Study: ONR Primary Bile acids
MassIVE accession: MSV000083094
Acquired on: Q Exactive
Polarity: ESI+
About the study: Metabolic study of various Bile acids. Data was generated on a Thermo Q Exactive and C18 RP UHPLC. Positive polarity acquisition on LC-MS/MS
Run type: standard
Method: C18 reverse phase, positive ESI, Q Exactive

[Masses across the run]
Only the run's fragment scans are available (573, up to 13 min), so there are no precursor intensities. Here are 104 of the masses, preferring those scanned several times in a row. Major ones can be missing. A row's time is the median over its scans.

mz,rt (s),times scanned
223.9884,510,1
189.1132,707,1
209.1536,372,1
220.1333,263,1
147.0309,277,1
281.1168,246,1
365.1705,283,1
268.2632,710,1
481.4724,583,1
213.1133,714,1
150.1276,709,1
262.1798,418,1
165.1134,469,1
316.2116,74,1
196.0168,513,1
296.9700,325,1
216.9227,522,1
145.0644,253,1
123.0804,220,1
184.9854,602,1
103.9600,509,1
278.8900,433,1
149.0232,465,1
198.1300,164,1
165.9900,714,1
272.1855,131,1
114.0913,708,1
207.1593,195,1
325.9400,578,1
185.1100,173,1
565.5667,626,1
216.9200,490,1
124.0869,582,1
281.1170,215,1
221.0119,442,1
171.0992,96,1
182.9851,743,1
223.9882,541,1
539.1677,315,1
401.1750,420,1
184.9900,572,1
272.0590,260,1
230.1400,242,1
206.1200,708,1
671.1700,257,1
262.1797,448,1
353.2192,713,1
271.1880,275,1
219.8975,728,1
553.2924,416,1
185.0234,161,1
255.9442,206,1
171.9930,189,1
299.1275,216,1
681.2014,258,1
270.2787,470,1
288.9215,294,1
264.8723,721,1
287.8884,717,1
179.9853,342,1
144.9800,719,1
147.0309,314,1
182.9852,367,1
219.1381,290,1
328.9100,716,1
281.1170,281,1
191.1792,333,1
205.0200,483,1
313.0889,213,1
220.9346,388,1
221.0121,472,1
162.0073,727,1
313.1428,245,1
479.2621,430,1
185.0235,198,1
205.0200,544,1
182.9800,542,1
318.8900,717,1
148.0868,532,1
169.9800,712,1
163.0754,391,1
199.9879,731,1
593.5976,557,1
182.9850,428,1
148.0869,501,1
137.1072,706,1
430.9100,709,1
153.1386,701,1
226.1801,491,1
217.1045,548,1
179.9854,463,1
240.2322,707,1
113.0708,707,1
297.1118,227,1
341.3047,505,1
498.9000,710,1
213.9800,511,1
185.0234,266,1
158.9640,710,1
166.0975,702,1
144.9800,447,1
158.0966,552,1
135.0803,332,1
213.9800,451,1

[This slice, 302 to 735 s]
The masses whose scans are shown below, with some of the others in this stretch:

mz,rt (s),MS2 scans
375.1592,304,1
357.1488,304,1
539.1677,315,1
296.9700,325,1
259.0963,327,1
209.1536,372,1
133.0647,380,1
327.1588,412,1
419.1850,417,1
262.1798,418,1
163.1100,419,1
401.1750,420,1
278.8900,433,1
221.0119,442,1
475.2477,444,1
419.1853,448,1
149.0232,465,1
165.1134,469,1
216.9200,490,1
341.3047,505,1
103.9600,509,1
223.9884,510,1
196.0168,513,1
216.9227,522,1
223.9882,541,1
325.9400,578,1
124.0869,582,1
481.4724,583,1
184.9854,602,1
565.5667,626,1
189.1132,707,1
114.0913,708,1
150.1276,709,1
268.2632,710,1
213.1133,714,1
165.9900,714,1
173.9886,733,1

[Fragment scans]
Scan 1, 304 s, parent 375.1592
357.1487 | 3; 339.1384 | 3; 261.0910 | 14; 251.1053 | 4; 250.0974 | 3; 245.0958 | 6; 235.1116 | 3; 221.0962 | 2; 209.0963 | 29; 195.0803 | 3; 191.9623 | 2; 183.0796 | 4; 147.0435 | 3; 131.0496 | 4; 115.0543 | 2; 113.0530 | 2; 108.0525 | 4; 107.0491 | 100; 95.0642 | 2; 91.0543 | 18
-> C24H23O4+; most likely C24H22O4 as [M+H]+. No structure assigned. Estimated probability 0.89.
Peak assignments: m/z 91.0543 C7H7+; m/z 107.0491 C7H7O+; m/z 183.0796 C13H11O+; m/z 209.0963 C15H13O+; m/z 245.0958 C18H13O+; m/z 261.0910 C18H13O2+

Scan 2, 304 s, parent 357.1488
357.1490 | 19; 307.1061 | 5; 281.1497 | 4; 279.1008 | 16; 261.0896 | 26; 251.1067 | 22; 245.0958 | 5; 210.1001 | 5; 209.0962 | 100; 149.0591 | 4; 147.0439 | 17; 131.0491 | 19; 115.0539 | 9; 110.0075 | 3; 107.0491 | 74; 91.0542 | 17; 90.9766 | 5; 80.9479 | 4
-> Comes out with scan 1, and the two masses fit one molecule, C24H22O4, as [M+H]+ there and [M+H-H2O]+ here. That would make the ion C24H21O3+.
Peak assignments: m/z 91.0542 C7H7+; m/z 107.0491 C7H7O+; m/z 115.0539 C9H7+; m/z 131.0491 C9H7O+; m/z 147.0439 C9H7O2+; m/z 149.0591 C9H9O2+; m/z 209.0962 C15H13O+; m/z 245.0958 C18H13O+; m/z 251.1067 C17H15O2+; m/z 279.1008 C18H15O3+ (loss of C6H6); m/z 357.1490 C24H21O3+ (precursor)

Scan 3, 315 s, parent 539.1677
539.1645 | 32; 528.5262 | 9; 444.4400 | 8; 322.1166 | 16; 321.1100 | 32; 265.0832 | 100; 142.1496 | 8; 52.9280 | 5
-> Ranked ion formulas (unconfirmed): C30H28NaO8+ 0.36. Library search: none.

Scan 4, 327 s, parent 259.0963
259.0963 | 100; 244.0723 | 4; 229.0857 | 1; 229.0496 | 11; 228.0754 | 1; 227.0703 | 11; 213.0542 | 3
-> [M+H]+, C15H14O4, c1c2c(c(OC)c3ccc(=O)oc13)C=CC(C)(C)O2, Xanthoxyletin [level 2]. Class: Phenylpropanoids and polyketides / Coumarins and derivatives.
Peak assignments: m/z 213.0542 C13H9O3+ (loss of C2H6O); m/z 227.0703 C14H11O3+ (loss of CH4O); m/z 229.0496 C13H9O4+ (loss of C2H6); m/z 229.0857 C14H13O3+ (loss of CH2O); m/z 244.0723 C14H12O4+•; m/z 259.0963 C15H15O4+ (precursor)

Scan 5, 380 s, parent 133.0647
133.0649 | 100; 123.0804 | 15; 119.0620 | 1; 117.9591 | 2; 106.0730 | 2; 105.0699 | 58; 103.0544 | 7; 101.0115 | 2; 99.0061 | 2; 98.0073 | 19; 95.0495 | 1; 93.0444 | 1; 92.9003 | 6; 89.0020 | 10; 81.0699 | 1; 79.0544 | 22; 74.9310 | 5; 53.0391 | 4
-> Ion formula C9H9O+; adduct and structure open. Estimated probability 1.00. Likely class: Benzene and substituted derivatives.
Peak assignments: m/z 53.0391 C4H5+ (loss of C5H4O); m/z 79.0544 C6H7+ (loss of C3H2O); m/z 103.0544 C8H7+ (loss of CH2O); m/z 105.0699 C8H9+ (loss of CO); m/z 133.0649 C9H9O+ (precursor)

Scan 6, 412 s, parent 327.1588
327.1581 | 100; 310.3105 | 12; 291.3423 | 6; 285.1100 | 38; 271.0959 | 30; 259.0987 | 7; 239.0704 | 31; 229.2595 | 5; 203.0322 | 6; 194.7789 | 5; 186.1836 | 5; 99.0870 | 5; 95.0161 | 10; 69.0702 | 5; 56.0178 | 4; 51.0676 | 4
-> Neutral losses: C4H8 to 271.0959. No formula scored well. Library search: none.

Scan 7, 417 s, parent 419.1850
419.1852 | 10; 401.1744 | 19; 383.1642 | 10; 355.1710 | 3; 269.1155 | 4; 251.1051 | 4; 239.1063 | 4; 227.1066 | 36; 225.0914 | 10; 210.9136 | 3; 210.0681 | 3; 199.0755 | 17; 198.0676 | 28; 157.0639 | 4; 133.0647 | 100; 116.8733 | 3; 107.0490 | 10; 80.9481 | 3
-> Ion formula probably C26H27O5+. Estimated probability 0.68.
Peak assignments: m/z 107.0490 C7H7O+; m/z 133.0647 C9H9O+; m/z 198.0676 C13H10O2+•; m/z 199.0755 C13H11O2+; m/z 225.0914 C15H13O2+; m/z 227.1066 C15H15O2+; m/z 383.1642 C26H23O3+ (loss of 2 H2O); m/z 401.1744 C26H25O4+ (loss of H2O); m/z 419.1852 C26H27O5+ (precursor)

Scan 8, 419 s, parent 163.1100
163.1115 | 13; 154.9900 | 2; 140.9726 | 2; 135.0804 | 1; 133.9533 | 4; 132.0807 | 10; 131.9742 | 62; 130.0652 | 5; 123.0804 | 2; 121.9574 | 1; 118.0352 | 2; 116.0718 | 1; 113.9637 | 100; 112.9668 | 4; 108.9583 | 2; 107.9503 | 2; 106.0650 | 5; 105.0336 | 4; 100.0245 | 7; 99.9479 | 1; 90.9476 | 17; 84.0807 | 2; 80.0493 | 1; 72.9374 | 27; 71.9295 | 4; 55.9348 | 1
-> No formula scored well. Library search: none.

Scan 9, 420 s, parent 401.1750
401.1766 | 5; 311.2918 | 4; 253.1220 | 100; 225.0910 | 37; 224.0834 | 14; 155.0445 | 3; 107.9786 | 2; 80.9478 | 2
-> Ranked ion formulas (unconfirmed): C26H25O4+ 0.86. Assuming C26H25O4+: fragments: 253.1220 C17H17O2+, 225.0910 C15H13O2+. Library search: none.

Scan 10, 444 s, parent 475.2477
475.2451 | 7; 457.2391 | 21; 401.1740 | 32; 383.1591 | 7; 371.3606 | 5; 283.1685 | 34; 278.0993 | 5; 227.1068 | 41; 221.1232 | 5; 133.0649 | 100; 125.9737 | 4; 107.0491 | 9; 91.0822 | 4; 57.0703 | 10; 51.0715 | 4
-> Ion formula probably C30H35O5+. Estimated probability 0.79.
Peak assignments: m/z 57.0703 C4H9+; m/z 107.0491 C7H7O+; m/z 133.0649 C9H9O+; m/z 227.1068 C15H15O2+; m/z 283.1685 C19H23O2+; m/z 401.1740 C26H25O4+ (loss of C4H10O); m/z 457.2391 C30H33O4+ (loss of H2O); m/z 475.2451 C30H35O5+ (precursor)

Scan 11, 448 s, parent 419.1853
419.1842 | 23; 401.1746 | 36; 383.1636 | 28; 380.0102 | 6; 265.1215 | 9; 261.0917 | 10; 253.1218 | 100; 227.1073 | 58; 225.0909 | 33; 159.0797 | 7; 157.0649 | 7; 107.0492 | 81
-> Ion formula probably C26H27O5+. Estimated probability 0.77.
Peak assignments: m/z 107.0492 C7H7O+; m/z 157.0649 C11H9O+; m/z 159.0797 C11H11O+; m/z 225.0909 C15H13O2+; m/z 227.1073 C15H15O2+; m/z 253.1218 C17H17O2+; m/z 261.0917 C18H13O2+; m/z 265.1215 C18H17O2+; m/z 383.1636 C26H23O3+ (loss of 2 H2O); m/z 401.1746 C26H25O4+ (loss of H2O); m/z 419.1842 C26H27O5+ (precursor)

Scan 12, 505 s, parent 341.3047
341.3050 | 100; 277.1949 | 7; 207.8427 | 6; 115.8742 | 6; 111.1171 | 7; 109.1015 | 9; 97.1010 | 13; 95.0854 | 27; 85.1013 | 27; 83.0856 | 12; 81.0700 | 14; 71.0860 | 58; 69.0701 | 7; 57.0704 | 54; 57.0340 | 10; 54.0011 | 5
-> Ion formula C21H41O3+; adduct and structure open. Estimated probability 1.00. Likely class: Glycerolipids.
Peak assignments: m/z 57.0340 C3H5O+; m/z 57.0704 C4H9+; m/z 69.0701 C5H9+; m/z 71.0860 C5H11+; m/z 81.0700 C6H9+; m/z 83.0856 C6H11+; m/z 85.1013 C6H13+; m/z 95.0854 C7H11+; m/z 97.1010 C7H13+; m/z 109.1015 C8H13+; m/z 111.1171 C8H15+; m/z 341.3050 C21H41O3+ (precursor)

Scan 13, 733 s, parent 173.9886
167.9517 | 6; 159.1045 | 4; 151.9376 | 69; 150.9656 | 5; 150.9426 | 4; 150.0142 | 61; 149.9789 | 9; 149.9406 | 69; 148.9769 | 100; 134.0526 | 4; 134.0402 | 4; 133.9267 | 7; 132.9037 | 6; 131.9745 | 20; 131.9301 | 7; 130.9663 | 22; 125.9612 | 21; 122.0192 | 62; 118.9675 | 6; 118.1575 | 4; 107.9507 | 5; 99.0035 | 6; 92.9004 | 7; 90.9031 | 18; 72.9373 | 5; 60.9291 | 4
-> Likely inorganic or metal-containing ion. Estimated probability 0.80.

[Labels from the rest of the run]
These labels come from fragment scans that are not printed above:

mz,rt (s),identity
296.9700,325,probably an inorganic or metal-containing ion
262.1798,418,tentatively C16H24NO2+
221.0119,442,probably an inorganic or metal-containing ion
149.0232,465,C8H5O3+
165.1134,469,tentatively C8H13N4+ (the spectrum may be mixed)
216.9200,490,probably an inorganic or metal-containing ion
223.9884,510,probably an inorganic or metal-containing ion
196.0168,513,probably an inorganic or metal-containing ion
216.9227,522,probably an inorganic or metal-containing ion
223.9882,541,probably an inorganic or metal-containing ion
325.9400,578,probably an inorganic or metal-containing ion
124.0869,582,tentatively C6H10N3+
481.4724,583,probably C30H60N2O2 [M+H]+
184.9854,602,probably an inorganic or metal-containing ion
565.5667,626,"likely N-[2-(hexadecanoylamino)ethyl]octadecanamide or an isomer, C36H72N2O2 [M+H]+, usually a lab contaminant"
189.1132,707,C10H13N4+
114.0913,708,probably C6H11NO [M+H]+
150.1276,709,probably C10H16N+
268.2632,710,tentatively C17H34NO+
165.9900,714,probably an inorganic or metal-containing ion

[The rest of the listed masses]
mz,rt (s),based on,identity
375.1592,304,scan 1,probably C24H22O4 [M+H]+
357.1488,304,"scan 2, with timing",probably [M+H-H2O]+ of the molecule that gives 375.1592 (C24H22O4)
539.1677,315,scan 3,unlabelled
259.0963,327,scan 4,"putatively Xanthoxyletin, C15H14O4 [M+H]+"
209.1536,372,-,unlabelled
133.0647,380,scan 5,C9H9O+
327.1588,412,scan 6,unlabelled
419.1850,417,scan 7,tentatively C26H27O5+
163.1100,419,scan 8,unlabelled
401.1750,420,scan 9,unlabelled
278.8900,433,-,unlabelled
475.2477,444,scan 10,tentatively C30H35O5+
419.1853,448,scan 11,tentatively C26H27O5+
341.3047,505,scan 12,C21H41O3+
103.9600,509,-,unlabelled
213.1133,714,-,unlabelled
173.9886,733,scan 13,probably an inorganic or metal-containing ion

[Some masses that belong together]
- At 304 s, 2 masses probably come from one molecule, C24H22O4: 375.1592 [M+H]+ and 357.1488 [M+H-H2O]+.